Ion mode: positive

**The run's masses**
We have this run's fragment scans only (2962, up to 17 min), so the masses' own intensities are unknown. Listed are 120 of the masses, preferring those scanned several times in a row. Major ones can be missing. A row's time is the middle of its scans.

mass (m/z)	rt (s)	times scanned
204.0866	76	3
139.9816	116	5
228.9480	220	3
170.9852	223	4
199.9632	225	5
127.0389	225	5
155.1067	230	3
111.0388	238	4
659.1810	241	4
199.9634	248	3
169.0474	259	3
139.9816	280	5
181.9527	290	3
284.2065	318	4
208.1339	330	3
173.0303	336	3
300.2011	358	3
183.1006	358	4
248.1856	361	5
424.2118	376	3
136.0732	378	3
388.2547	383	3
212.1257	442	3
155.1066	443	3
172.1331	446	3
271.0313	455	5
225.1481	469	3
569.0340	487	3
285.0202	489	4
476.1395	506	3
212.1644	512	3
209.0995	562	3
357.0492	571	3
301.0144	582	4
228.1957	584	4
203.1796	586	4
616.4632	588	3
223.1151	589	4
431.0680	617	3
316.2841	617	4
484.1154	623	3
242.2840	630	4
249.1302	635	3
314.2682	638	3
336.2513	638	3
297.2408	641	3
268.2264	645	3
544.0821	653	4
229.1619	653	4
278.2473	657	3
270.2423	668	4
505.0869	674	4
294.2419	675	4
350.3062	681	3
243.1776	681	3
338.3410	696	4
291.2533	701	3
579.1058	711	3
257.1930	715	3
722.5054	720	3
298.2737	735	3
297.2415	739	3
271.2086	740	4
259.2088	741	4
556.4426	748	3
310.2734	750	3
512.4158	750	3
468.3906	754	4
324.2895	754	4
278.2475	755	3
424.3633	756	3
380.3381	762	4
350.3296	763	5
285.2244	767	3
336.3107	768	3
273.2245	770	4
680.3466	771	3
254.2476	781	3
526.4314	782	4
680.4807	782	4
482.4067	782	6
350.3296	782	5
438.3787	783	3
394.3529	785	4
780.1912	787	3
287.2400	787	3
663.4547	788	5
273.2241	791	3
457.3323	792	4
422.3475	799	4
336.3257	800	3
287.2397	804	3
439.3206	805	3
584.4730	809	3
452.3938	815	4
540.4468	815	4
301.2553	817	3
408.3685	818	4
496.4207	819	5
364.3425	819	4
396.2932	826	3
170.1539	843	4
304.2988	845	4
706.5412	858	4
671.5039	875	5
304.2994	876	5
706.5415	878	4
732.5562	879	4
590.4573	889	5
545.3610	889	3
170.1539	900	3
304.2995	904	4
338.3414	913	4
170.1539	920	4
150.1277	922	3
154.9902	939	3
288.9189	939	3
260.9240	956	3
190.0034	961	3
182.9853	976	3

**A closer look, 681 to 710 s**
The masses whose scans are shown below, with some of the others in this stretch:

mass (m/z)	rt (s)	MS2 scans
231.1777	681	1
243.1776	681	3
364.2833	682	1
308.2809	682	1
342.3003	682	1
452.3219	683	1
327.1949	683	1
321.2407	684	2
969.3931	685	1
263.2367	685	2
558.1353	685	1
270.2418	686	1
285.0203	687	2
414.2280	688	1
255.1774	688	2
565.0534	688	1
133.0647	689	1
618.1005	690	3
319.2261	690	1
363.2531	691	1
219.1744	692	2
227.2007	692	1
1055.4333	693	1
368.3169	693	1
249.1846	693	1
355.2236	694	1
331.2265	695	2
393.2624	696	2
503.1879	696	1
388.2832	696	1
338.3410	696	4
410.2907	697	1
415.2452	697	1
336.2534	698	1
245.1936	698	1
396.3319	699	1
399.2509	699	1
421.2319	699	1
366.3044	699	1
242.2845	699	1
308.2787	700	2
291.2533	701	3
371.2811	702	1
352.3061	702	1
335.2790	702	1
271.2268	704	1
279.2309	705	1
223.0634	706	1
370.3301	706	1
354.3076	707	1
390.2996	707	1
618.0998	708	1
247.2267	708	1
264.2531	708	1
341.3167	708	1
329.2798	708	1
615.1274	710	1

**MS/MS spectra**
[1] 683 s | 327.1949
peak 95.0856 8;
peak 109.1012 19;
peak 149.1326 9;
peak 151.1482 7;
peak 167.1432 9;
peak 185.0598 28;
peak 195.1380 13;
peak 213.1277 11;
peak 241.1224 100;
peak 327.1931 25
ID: Best ion formula, uncertain: C21H27O3+.
Peak assignments:
- 327.1931: C21H27O3+ (precursor)
- 241.1224: C16H17O2+ loss of C5H10O
- 213.1277: C15H17O+
- 195.1380: C12H19O2+
- 185.0598: C12H9O2+
- 167.1432: C11H19O+
- 151.1482: C11H19+
- 149.1326: C11H17+
- 109.1012: C8H13+
- 95.0856: C7H11+

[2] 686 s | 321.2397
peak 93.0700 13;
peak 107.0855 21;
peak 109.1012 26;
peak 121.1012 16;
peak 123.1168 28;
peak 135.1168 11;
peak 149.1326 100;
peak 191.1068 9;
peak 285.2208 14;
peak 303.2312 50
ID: C20H33O3+; most likely C20H32O3 as [M+H]+. No structure assigned.
Peak assignments:
- 303.2312: C20H31O2+ loss of H2O
- 285.2208: C20H29O+ loss of 2 H2O
- 191.1068: C12H15O2+
- 149.1326: C11H17+
- 135.1168: C10H15+
- 123.1168: C9H15+
- 121.1012: C9H13+
- 109.1012: C8H13+
- 107.0855: C8H11+
- 93.0700: C7H9+

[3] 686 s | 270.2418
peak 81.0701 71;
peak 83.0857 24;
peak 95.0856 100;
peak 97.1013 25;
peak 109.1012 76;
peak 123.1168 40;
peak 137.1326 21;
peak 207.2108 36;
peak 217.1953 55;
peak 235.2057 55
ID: The ion is C16H32NO2+.
Peak assignments:
- 235.2057: C16H27O+ loss of H2O + NH3
- 217.1953: C16H25+ loss of 2 H2O + NH3
- 207.2108: C15H27+ loss of CH5NO2
- 137.1326: C10H17+
- 123.1168: C9H15+
- 109.1012: C8H13+
- 97.1013: C7H13+
- 95.0856: C7H11+
- 83.0857: C6H11+
- 81.0701: C6H9+

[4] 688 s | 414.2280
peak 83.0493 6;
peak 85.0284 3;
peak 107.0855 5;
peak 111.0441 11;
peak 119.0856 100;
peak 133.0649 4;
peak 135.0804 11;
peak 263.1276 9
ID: The ion is C24H32NO5+.
Peak assignments:
- 263.1276: C15H19O4+
- 135.0804: C9H11O+
- 133.0649: C9H9O+
- 119.0856: C9H11+
- 111.0441: C6H7O2+
- 107.0855: C8H11+
- 83.0493: C5H7O+

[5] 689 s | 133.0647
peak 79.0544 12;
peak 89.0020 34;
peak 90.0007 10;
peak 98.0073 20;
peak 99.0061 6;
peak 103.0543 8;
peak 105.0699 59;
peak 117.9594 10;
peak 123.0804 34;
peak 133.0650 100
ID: The ion is C9H9O+. Likely class: Benzene and substituted derivatives.
Peak assignments:
- 133.0650: C9H9O+ (precursor)
- 105.0699: C8H9+ loss of CO
- 103.0543: C8H7+ loss of CH2O
- 79.0544: C6H7+ loss of C3H2O

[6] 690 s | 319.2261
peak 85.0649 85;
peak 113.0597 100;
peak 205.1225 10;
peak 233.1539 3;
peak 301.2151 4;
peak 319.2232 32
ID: Best ion formula, uncertain: C20H31O3+.
Peak assignments:
- 319.2232: C20H31O3+ (precursor)
- 301.2151: C20H29O2+ loss of H2O
- 205.1225: C13H17O2+
- 113.0597: C6H9O2+
- 85.0649: C5H9O+

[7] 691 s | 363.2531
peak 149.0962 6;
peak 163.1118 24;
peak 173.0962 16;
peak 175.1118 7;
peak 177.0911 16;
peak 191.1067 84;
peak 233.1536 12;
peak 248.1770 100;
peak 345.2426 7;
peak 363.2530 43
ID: The ion is C22H35O4+.
Peak assignments:
- 363.2530: C22H35O4+ (precursor)
- 345.2426: C22H33O3+ loss of H2O
- 248.1770: C16H24O2+•
- 233.1536: C15H21O2+
- 191.1067: C12H15O2+
- 177.0911: C11H13O2+
- 175.1118: C12H15O+
- 173.0962: C12H13O+
- 163.1118: C11H15O+
- 149.0962: C10H13O+

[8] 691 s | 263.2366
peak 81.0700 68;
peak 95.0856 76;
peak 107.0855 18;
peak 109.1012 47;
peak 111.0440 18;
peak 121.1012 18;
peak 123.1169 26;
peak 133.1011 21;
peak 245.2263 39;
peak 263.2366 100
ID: The ion is C18H31O+. Likely class: Fatty Acyls.
Peak assignments:
- 263.2366: C18H31O+ (precursor)
- 245.2263: C18H29+ loss of H2O
- 133.1011: C10H13+
- 123.1169: C9H15+
- 121.1012: C9H13+
- 109.1012: C8H13+
- 107.0855: C8H11+
- 95.0856: C7H11+
- 81.0700: C6H9+

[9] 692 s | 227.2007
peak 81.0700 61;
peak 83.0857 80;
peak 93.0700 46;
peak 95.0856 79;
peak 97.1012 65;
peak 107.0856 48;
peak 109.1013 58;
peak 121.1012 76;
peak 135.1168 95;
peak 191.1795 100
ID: C14H27O2+; most likely C14H26O2 as [M+H]+. No structure assigned.
Peak assignments:
- 191.1795: C14H23+ loss of 2 H2O
- 121.1012: C9H13+
- 109.1013: C8H13+
- 107.0856: C8H11+
- 97.1012: C7H13+
- 95.0856: C7H11+
- 93.0700: C7H9+
- 83.0857: C6H11+
- 81.0700: C6H9+
Chance of each structure:
- delta-Tetradecalactone, CCCCCCCCCC1CCCC(=O)O1 as [M+H]+: 0.25
- gamma-Tetradecalactone, CCCCCCCCCCC1CCC(=O)O1 as [M+H]+: 0.07
- hydroxytetradecanoate, CCCCCCCCCCCC(O)CC(=O)O as [M+H-H2O]+: 0.06
- not listed: 0.62

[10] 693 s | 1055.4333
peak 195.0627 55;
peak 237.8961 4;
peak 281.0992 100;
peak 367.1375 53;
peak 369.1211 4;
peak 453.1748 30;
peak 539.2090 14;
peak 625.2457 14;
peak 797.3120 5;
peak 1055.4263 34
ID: C48H72NaO24+; most likely C48H72O24 as [M+Na]+. No structure assigned. Likely class: Carboxylic acids and derivatives.
Peak assignments:
- 1055.4263: C48H72NaO24+ (precursor)
- 797.3120: C34H53O21+
- 281.0992: C12H18NaO6+
- 195.0627: C8H12NaO4+
Chance of each structure for C48H72O24 [M+Na]+:
- CC1CC(=O)OC(C)CC(=O)OC(C)CC(=O)OC(C)CC(=O)OC(C)CC(=O)OC(C)CC(=O)OC(C)CC(=O)OC(C)CC(=O)OC(C)CC(=O)OC(C)CC(=O)OC(C)CC(=O)OC(C)CC(=O)O1 (in silico): 0.19
- not listed: 0.81

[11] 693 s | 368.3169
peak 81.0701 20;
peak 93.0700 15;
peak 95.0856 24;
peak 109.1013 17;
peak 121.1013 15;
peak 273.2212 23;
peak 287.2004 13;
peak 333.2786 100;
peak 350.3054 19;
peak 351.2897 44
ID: C22H42NO3+; most likely C22H38O3 as [M+NH4]+. No structure assigned.
Peak assignments:
- 351.2897: C22H39O3+ loss of NH3
- 350.3054: C22H40NO2+ loss of H2O
- 333.2786: C22H37O2+ loss of H2O + NH3
- 273.2212: C19H29O+
- 121.1013: C9H13+
- 109.1013: C8H13+
- 95.0856: C7H11+
- 93.0700: C7H9+
- 81.0701: C6H9+
Chance of each structure for C22H38O3 [M+NH4]+:
- 3,4-Dimethyl-5-pentyl-2-furanundecanoic acid, CCCCCc1oc(CCCCCCCCCCC(=O)O)c(C)c1C: 0.11
- 11-(5-hexyl-4-methylfuran-2-yl)undecanoic acid, CCCCCCc1oc(CCCCCCCCCCC(=O)O)cc1C: 0.03
- not listed: 0.86

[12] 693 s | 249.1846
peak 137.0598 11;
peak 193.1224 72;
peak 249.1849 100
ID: Elutes with scan 9, and together they fit one molecule, C14H26O2, as [M+H]+ there and [M+Na]+ here. Going by this scan only: [M+H]+ of C16H24O2, probably 3',5'-Bis(tert-butyl)-4'-hydroxyacetophenone, CC(=O)c1cc(C(C)(C)C)c(O)c(C(C)(C)C)c1.
Peak assignments:
- 249.1849: C16H25O2+ (precursor)
- 193.1224: C12H17O2+ loss of C4H8
- 137.0598: C8H9O2+
Chance of each structure for C16H24O2 [M+H]+:
- 3',5'-Bis(tert-butyl)-4'-hydroxyacetophenone, CC(=O)c1cc(C(C)(C)C)c(O)c(C(C)(C)C)c1: 0.86
- 1-(3,5-dibutyl-4-hydroxyphenyl)ethanone, CCCCc1cc(C(C)=O)cc(CCCC)c1O: 0.04
- not listed: 0.10

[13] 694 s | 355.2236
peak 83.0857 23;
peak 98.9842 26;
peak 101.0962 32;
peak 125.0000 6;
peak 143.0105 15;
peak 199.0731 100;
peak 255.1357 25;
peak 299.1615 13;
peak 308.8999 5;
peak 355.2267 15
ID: C16H36O6P+; most likely C16H35O6P as [M+H]+. No structure assigned. Likely class: Organic phosphoric acids and derivatives.
Peak assignments:
- 355.2267: C16H36O6P+ (precursor)
- 299.1615: C12H28O6P+ loss of C4H8
- 255.1357: C10H24O5P+
- 199.0731: C6H16O5P+
- 143.0105: C2H8O5P+
- 125.0000: C2H6O4P+
- 101.0962: C6H13O+
- 98.9842: H4O4P+
- 83.0857: C6H11+
Chance of each structure for C16H35O6P [M+H]+:
- CCCCOCCOP(=O)(OCCCC)OCCOCCCC (in silico): 0.22
- not listed: 0.78

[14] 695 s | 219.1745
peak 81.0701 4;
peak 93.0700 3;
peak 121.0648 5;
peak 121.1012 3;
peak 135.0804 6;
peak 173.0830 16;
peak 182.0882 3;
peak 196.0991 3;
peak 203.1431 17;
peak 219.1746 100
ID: The ion is C15H23O+.
Peak assignments:
- 219.1746: C15H23O+ (precursor)
- 203.1431: C14H19O+ loss of CH4
- 135.0804: C9H11O+ loss of C6H12
- 121.1012: C9H13+ loss of C6H10O
- 121.0648: C8H9O+ loss of C7H14
- 93.0700: C7H9+
- 81.0701: C6H9+
Chance of each structure for C15H22O [M+H]+:
- Nootkatone, C=C(C)C1CCC2=CC(=O)CC(C)C2(C)C1: 0.26
- CC1CCC=C2CC(=O)C3C(C3(C)C)C21C: 0.04
- C=C(C)C1CCC(C)=C2C(=O)CCC2(C)C1: 0.04
- not listed: 0.66

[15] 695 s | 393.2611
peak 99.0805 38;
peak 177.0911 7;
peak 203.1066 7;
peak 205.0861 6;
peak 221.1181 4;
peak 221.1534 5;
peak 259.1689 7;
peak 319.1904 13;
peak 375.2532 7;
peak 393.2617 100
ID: The ion is C23H37O5+.
Peak assignments:
- 393.2617: C23H37O5+ (precursor)
- 375.2532: C23H35O4+ loss of H2O
- 319.1904: C19H27O4+ loss of C4H10O
- 259.1689: C17H23O2+
- 221.1534: C14H21O2+
- 221.1181: C13H17O3+
- 205.0861: C12H13O3+
- 203.1066: C13H15O2+
- 177.0911: C11H13O2+
- 99.0805: C6H11O+

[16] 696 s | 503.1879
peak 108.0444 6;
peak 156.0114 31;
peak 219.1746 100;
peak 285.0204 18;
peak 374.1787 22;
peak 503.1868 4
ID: Best ion formula, uncertain: C25H32ClN4O3S+. Likely class: Benzene and substituted derivatives.
Peak assignments:
- 503.1868: C25H32ClN4O3S+ (precursor)
- 374.1787: C21H28NO3S+
- 285.0204: C10H10ClN4O2S+
- 219.1746: C15H23O+
- 156.0114: C6H6NO2S+
- 108.0444: C6H6NO+
Chance of each structure for C25H31ClN4O3S [M+H]+:
- CC(C)(C)c1cc(CNc2ccc(S(=O)(=O)Nc3ccc(Cl)nn3)cc2)cc(C(C)(C)C)c1O (in silico): 0.14
- not listed: 0.86

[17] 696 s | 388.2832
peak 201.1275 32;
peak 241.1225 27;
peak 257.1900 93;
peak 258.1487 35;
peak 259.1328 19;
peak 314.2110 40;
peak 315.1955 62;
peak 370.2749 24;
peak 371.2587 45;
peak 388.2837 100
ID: Best ion formula, uncertain: C24H38NO3+.
Peak assignments:
- 388.2837: C24H38NO3+ (precursor)
- 371.2587: C24H35O3+ loss of NH3
- 370.2749: C24H36NO2+ loss of H2O
- 315.1955: C20H27O3+ loss of C4H11N
- 314.2110: C20H28NO2+ loss of C4H10O
- 259.1328: C16H19O3+
- 258.1487: C16H20NO2+
- 257.1900: C18H25O+
- 201.1275: C14H17O+

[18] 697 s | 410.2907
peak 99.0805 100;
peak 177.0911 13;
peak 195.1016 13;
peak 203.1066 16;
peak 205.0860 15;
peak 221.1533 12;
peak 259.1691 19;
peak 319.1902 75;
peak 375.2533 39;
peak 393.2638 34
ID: C23H40NO5+; most likely C23H36O5 as [M+NH4]+. No structure assigned.
Peak assignments:
- 393.2638: C23H37O5+ loss of NH3
- 375.2533: C23H35O4+ loss of H2O + NH3
- 221.1533: C14H21O2+
- 205.0860: C12H13O3+
- 203.1066: C13H15O2+
- 195.1016: C11H15O3+
- 177.0911: C11H13O2+
- 99.0805: C6H11O+

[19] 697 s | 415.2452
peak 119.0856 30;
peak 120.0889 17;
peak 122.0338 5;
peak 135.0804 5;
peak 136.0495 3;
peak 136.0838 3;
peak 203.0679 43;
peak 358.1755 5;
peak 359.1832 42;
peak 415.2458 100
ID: Comes out with scan 18, and together they fit one molecule, C23H36O5, as [M+NH4]+ there and [M+Na]+ here. That would make the ion C23H36NaO5+.
Peak assignments:
- 415.2458: C23H36NaO5+ (precursor)
- 359.1832: C19H28NaO5+ loss of C4H8
- 358.1755: C19H27NaO5+•
- 203.0679: C10H12NaO3+
- 135.0804: C9H11O+
- 119.0856: C9H11+

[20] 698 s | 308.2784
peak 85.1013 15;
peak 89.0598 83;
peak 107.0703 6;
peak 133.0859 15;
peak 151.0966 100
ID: [M+NH4]+ of C16H34O4; a weak lead is 2-[2-(2-decoxyethoxy)ethoxy]ethanol, CCCCCCCCCCOCCOCCOCCO or something close to it.
Peak assignments:
- 151.0966: C6H15O4+
- 107.0703: C4H11O3+
- 85.1013: C6H13+

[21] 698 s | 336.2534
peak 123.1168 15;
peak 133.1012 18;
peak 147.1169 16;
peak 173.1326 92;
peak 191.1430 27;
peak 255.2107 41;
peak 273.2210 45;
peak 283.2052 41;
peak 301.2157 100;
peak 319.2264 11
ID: The ion is C20H34NO3+. Likely class: Prenol lipids.
Peak assignments:
- 319.2264: C20H31O3+ loss of NH3
- 301.2157: C20H29O2+ loss of H2O + NH3
- 283.2052: C20H27O+ loss of 2 H2O + NH3
- 273.2210: C19H29O+ loss of CH5NO2
- 255.2107: C19H27+
- 191.1430: C13H19O+
- 173.1326: C13H17+
- 147.1169: C11H15+
- 133.1012: C10H13+
- 123.1168: C9H15+

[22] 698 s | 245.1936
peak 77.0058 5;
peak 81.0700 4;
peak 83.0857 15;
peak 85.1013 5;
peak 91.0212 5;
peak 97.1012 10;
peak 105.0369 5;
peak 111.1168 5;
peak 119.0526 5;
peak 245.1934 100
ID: C14H29OS+; most likely C14H28OS as [M+H]+. No structure assigned.
Peak assignments:
- 245.1934: C14H29OS+ (precursor)
- 119.0526: C5H11OS+
- 111.1168: C8H15+
- 105.0369: C4H9OS+
- 97.1012: C7H13+
- 91.0212: C3H7OS+
- 85.1013: C6H13+
- 83.0857: C6H11+
- 81.0700: C6H9+
- 77.0058: C2H5OS+

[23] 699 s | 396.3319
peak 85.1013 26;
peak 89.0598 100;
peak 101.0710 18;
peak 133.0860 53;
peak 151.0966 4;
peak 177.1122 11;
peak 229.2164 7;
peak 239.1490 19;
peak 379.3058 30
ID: [M+NH4]+ of C20H42O6; a weak lead is 2-[2-[2-[2-(2-decoxyethoxy)ethoxy]ethoxy]ethoxy]ethanol, CCCCCCCCCCOCCOCCOCCOCCOCCO or something close to it.
Peak assignments:
- 379.3058: C20H43O6+ loss of NH3
- 239.1490: C10H23O6+
- 177.1122: C8H17O4+
- 151.0966: C6H15O4+
- 133.0860: C6H13O3+
- 89.0598: C4H9O2+
- 85.1013: C6H13+

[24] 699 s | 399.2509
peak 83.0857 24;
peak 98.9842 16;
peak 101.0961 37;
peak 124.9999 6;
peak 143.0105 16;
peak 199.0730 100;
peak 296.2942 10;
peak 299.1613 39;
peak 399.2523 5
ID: [M+H]+ of Tri(butoxyethyl)phosphate (C18H39O7P); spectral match. C(C)CCOCCOP(=O)(OCCOCCCC)OCCOCCCC.
Peak assignments:
- 399.2523: C18H40O7P+ (precursor)
- 299.1613: C12H28O6P+
- 199.0730: C6H16O5P+
- 143.0105: C2H8O5P+
- 124.9999: C2H6O4P+
- 101.0961: C6H13O+
- 98.9842: H4O4P+
- 83.0857: C6H11+

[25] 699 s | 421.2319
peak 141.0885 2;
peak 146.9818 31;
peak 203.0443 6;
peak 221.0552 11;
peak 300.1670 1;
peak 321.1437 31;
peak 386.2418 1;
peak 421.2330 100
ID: Comes out with scan 24, and together they fit one molecule, C18H39O7P, as [M+H]+ there and [M+Na]+ here. That would make the ion C18H39NaO7P+.
Peak assignments:
- 421.2330: C18H39NaO7P+ (precursor)
- 321.1437: C12H27NaO6P+
- 221.0552: C6H15NaO5P+
- 203.0443: C6H13NaO4P+
- 146.9818: C2H5NaO4P+
- 141.0885: C6H14NaO2+
Chance of each structure for C18H39O7P [M+Na]+:
- Tri(butoxyethyl)phosphate, CCCCOCCOP(=O)(OCCOCCCC)OCCOCCCC: 0.17
- not listed: 0.83

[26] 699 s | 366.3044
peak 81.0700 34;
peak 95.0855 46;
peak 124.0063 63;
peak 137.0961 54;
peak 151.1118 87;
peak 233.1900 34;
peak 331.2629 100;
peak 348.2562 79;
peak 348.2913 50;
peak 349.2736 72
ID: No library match. No formula scored well. Fragments with one fitting formula: 95.0855 C7H11+, 81.0700 C6H9+.

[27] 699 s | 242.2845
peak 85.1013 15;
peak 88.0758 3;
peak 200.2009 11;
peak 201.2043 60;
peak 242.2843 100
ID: The ion is C16H36N+.

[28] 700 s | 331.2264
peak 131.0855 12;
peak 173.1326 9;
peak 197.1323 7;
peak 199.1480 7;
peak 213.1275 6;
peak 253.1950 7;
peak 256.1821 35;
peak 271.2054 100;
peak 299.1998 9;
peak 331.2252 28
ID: The ion is C21H31O3+. Likely class: Prenol lipids.
Peak assignments:
- 331.2252: C21H31O3+ (precursor)
- 299.1998: C20H27O2+ loss of CH4O
- 271.2054: C19H27O+ loss of C2H4O2
- 256.1821: C18H24O+•
- 253.1950: C19H25+ loss of C2H6O3
- 213.1275: C15H17O+
- 199.1480: C15H19+
- 197.1323: C15H17+
- 173.1326: C13H17+
- 131.0855: C10H11+

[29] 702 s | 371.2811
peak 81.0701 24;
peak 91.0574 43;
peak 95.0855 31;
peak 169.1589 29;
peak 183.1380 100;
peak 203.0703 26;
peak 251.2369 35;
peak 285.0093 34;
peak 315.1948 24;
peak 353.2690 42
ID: A weak lead: MG 18:2;O, C21H38O5, [M+H]+.
Peak assignments:
- 353.2690: C21H37O4+ loss of H2O
- 251.2369: C17H31O+
- 183.1380: C11H19O2+
- 169.1589: C11H21O+
- 95.0855: C7H11+
- 81.0701: C6H9+

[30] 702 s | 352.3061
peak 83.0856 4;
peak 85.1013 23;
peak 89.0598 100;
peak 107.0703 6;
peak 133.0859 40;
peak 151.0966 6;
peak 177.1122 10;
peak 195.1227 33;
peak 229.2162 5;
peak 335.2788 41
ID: C18H42NO5+; most likely C18H38O5 as [M+NH4]+. No structure assigned. Likely class: Organooxygen compounds.
Peak assignments:
- 335.2788: C18H39O5+ loss of NH3
- 195.1227: C8H19O5+
- 151.0966: C6H15O4+
- 107.0703: C4H11O3+
- 85.1013: C6H13+
Chance of each structure for C18H38O5 [M+NH4]+:
- 2-[2-[2-(2-decoxyethoxy)ethoxy]ethoxy]ethanol, CCCCCCCCCCOCCOCCOCCOCCO: 0.37
- 2-[2-[2-[2-(8-methylnonoxy)ethoxy]ethoxy]ethoxy]ethanol, CC(C)CCCCCCCOCCOCCOCCOCCO: 0.05
- not listed: 0.58

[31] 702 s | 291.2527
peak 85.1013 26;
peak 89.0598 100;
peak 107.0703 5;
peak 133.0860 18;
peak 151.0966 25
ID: Elutes with scan 20, and the two masses fit one molecule, C16H34O4, as [M+NH4]+ there and [M+H]+ here. So this ion is probably C16H35O4+.
Peak assignments:
- 151.0966: C6H15O4+
- 107.0703: C4H11O3+
- 85.1013: C6H13+

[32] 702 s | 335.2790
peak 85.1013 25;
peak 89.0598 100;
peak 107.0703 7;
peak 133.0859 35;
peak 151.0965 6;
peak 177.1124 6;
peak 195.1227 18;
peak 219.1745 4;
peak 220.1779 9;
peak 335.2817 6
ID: Appears at about the same time as scan 30, and the two masses fit one molecule, C18H38O5, as [M+NH4]+ there and [M+H]+ here. So this ion is probably C18H39O5+.
Peak assignments:
- 335.2817: C18H39O5+ (precursor)
- 195.1227: C8H19O5+
- 151.0965: C6H15O4+
- 107.0703: C4H11O3+

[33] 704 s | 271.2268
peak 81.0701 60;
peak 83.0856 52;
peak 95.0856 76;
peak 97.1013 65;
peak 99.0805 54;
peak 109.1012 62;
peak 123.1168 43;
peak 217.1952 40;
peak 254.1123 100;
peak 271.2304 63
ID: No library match. No formula scored well. Neutral losses: 3 H2O to 217.1952. Fragments with one fitting formula: 123.1168 C9H15+, 109.1012 C8H13+, 97.1013 C7H13+, 95.0856 C7H11+, 83.0856 C6H11+, 81.0701 C6H9+.

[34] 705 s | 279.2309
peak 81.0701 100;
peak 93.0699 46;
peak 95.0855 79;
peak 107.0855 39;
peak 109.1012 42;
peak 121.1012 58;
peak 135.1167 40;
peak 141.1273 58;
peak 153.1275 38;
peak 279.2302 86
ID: The ion is C18H31O2+.
Peak assignments:
- 279.2302: C18H31O2+ (precursor)
- 153.1275: C10H17O+
- 141.1273: C9H17O+
- 135.1167: C10H15+
- 121.1012: C9H13+
- 109.1012: C8H13+
- 107.0855: C8H11+
- 95.0855: C7H11+
- 93.0699: C7H9+
- 81.0701: C6H9+

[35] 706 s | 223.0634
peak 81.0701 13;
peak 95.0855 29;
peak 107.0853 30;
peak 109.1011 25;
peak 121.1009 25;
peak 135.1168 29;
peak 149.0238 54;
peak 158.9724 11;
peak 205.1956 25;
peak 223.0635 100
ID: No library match. No formula scored well. Fragments with one fitting formula: 107.0853 C8H11+, 95.0855 C7H11+, 81.0701 C6H9+.

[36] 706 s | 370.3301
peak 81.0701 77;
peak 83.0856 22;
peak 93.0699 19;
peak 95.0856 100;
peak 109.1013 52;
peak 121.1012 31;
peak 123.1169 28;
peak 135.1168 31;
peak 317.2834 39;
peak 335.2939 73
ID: The ion is C22H44NO3+.
Peak assignments:
- 335.2939: C22H39O2+ loss of H2O + NH3
- 317.2834: C22H37O+ loss of 2 H2O + NH3
- 135.1168: C10H15+
- 123.1169: C9H15+
- 121.1012: C9H13+
- 109.1013: C8H13+
- 95.0856: C7H11+
- 93.0699: C7H9+
- 83.0856: C6H11+
- 81.0701: C6H9+

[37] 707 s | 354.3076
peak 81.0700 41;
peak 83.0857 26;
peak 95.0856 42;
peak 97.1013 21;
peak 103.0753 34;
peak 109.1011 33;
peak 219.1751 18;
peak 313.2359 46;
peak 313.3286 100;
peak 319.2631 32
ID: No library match. No formula scored well. Fragments with one fitting formula: 109.1011 C8H13+, 97.1013 C7H13+, 95.0856 C7H11+, 83.0857 C6H11+, 81.0700 C6H9+.

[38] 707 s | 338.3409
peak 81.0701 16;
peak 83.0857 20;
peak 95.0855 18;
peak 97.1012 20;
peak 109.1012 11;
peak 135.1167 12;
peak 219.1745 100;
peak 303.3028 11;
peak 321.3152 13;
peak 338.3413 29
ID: The ion is C22H44NO+.
Peak assignments:
- 338.3413: C22H44NO+ (precursor)
- 321.3152: C22H41O+ loss of NH3
- 303.3028: C22H39+ loss of H2O + NH3
- 135.1167: C10H15+
- 109.1012: C8H13+
- 97.1012: C7H13+
- 95.0855: C7H11+
- 83.0857: C6H11+
- 81.0701: C6H9+

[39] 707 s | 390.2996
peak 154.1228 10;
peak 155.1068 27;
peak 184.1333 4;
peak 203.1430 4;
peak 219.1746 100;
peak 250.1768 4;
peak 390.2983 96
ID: C24H40NO3+; most likely C24H39NO3 as [M+H]+. No structure assigned. Likely class: Benzene and substituted derivatives.
Peak assignments:
- 390.2983: C24H40NO3+ (precursor)
- 219.1746: C15H23O+
- 184.1333: C10H18NO2+
- 155.1068: C9H15O2+
- 154.1228: C9H16NO+

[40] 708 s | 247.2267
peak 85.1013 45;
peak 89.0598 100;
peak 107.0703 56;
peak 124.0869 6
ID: [M+H]+ of C14H30O3; a weak lead is 2-(2-decoxyethoxy)ethanol, CCCCCCCCCCOCCOCCO or something close to it. Likely class: Organooxygen compounds.
Peak assignments:
- 107.0703: C4H11O3+
- 85.1013: C6H13+

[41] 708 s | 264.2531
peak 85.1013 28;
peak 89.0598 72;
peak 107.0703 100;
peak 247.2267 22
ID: Elutes with scan 40, and together they fit one molecule, C14H30O3, as [M+H]+ there and [M+NH4]+ here. So this ion is probably C14H34NO3+.
Peak assignments:
- 247.2267: C14H31O3+ loss of NH3
- 107.0703: C4H11O3+
- 85.1013: C6H13+
Chance of each structure for C14H30O3 [M+NH4]+:
- 2-(2-decoxyethoxy)ethanol, CCCCCCCCCCOCCOCCO: 0.30
- 2-[2-(8-methylnonoxy)ethoxy]ethanol, CC(C)CCCCCCCOCCOCCO: 0.07
- not listed: 0.63

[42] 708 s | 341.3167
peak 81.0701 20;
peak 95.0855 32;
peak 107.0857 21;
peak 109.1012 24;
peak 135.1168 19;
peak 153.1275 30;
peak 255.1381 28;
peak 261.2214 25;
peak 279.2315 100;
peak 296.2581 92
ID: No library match. Candidate ion formulas, none certain: C20H41N2O2+ 0.10. Neutral losses: C2H7N to 296.2581. Fragments with one fitting formula: 135.1168 C10H15+, 109.1012 C8H13+, 107.0857 C8H11+, 95.0855 C7H11+, 81.0701 C6H9+.

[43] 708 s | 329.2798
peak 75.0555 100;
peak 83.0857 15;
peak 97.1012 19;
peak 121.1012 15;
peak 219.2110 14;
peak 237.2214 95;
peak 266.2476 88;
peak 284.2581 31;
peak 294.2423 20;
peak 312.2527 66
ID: C18H37N2O3+; most likely C18H36N2O3 as [M+H]+. No structure assigned.
Peak assignments:
- 312.2527: C18H34NO3+ loss of NH3
- 294.2423: C18H32NO2+ loss of H2O + NH3
- 284.2581: C17H34NO2+ loss of CH3NO
- 266.2476: C17H32NO+ loss of CH5NO2
- 237.2214: C16H29O+ loss of C2H8N2O2
- 219.2110: C16H27+
- 121.1012: C9H13+
- 97.1012: C7H13+
- 83.0857: C6H11+
- 75.0555: C2H7N2O+

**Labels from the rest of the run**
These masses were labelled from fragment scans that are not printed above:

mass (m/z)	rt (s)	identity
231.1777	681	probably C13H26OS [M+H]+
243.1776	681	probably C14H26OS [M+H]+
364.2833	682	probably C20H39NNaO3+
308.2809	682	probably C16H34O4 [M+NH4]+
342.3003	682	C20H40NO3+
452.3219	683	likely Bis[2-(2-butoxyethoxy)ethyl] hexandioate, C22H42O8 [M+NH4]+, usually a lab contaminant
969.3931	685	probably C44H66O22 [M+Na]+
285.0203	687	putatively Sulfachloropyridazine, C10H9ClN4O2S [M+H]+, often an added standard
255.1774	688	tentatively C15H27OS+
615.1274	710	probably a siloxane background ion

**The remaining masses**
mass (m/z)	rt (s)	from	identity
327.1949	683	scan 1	tentatively C21H27O3+
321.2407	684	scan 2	probably C20H32O3 [M+H]+
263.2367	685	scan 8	C18H31O+
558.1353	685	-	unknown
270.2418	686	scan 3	C16H32NO2+
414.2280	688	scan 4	C24H32NO5+
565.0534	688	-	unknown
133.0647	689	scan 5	C9H9O+
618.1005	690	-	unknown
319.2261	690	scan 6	tentatively C20H31O3+
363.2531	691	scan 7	C22H35O4+
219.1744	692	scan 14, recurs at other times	C15H23O+ (perhaps background, or a peak's tail)
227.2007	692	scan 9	probably C14H26O2 [M+H]+
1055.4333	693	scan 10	probably C48H72O24 [M+Na]+
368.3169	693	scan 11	probably C22H38O3 [M+NH4]+
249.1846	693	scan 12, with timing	likely 3',5'-Bis(tert-butyl)-4'-hydroxyacetophenone, C16H24O2 [M+H]+, usually a lab contaminant, though it may just be [M+Na]+ of the molecule that gives 227.2007 (C14H26O2)
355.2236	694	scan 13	probably C16H35O6P [M+H]+
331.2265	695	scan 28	C21H31O3+
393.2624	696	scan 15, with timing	probably [M+H]+ of the molecule that gives 410.2907 (C23H36O5)
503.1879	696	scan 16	tentatively C25H32ClN4O3S+
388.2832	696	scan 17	tentatively C24H38NO3+
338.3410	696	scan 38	C22H44NO+
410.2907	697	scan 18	probably C23H36O5 [M+NH4]+
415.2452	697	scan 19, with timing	probably C23H36NaO5+, though it may just be [M+2Na-H]+ of the molecule that gives 371.2811 (tentatively MG 18:2;O)
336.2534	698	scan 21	C20H34NO3+
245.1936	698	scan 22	probably C14H28OS [M+H]+
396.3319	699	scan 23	tentatively 2-[2-[2-[2-(2-decoxyethoxy)ethoxy]ethoxy]ethoxy]ethanol or an isomer, C20H42O6 [M+NH4]+, usually a lab contaminant
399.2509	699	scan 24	putatively Tri(butoxyethyl)phosphate, C18H39O7P [M+H]+, usually a lab contaminant
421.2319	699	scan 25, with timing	probably [M+Na]+ of the molecule that gives 399.2509 (putatively Tri(butoxyethyl)phosphate), usually a lab contaminant
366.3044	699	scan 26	unknown
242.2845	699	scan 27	probably C16H36N+
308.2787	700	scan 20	tentatively 2-[2-(2-decoxyethoxy)ethoxy]ethanol or an isomer, C16H34O4 [M+NH4]+, usually a lab contaminant
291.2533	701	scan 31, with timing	probably [M+H]+ of the molecule that gives 308.2787 (tentatively 2-[2-(2-decoxyethoxy)ethoxy]ethanol or an isomer), usually a lab contaminant
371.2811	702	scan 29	tentatively MG 18:2;O, C21H38O5 [M+H]+
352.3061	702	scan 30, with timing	probably [M+NH4]+ of the molecule that gives 335.2790 (C18H38O5)
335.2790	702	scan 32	probably C18H38O5 [M+H]+
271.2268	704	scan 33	unknown
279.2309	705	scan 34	C18H31O2+
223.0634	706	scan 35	unknown
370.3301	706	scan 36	C22H44NO3+
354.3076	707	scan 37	unknown
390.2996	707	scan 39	probably C24H39NO3 [M+H]+
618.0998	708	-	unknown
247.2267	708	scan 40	tentatively 2-(2-decoxyethoxy)ethanol or an isomer, C14H30O3 [M+H]+, usually a lab contaminant
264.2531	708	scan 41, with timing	probably [M+NH4]+ of the molecule that gives 247.2267 (tentatively 2-(2-decoxyethoxy)ethanol or an isomer), usually a lab contaminant
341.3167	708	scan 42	unknown
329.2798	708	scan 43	probably C18H36N2O3 [M+H]+

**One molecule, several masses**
- At 697 s, 2 masses probably come from one molecule, C23H36O5: 410.2907 [M+NH4]+ and 393.2624 [M+H]+.
- At 699 s, 2 masses probably come from one molecule, putatively Tri(butoxyethyl)phosphate (C18H39O7P), usually a lab contaminant: 399.2509 [M+H]+ and 421.2319 [M+Na]+.
- At 700 s, 2 masses probably come from one molecule, tentatively 2-[2-(2-decoxyethoxy)ethoxy]ethanol or an isomer (C16H34O4), usually a lab contaminant: 308.2787 [M+NH4]+ and 291.2533 [M+H]+.
- At 702 s, 2 masses probably come from one molecule, C18H38O5: 335.2790 [M+H]+ and 352.3061 [M+NH4]+.
- At 708 s, 2 masses probably come from one molecule, tentatively 2-(2-decoxyethoxy)ethanol or an isomer (C14H30O3), usually a lab contaminant: 247.2267 [M+H]+ and 264.2531 [M+NH4]+.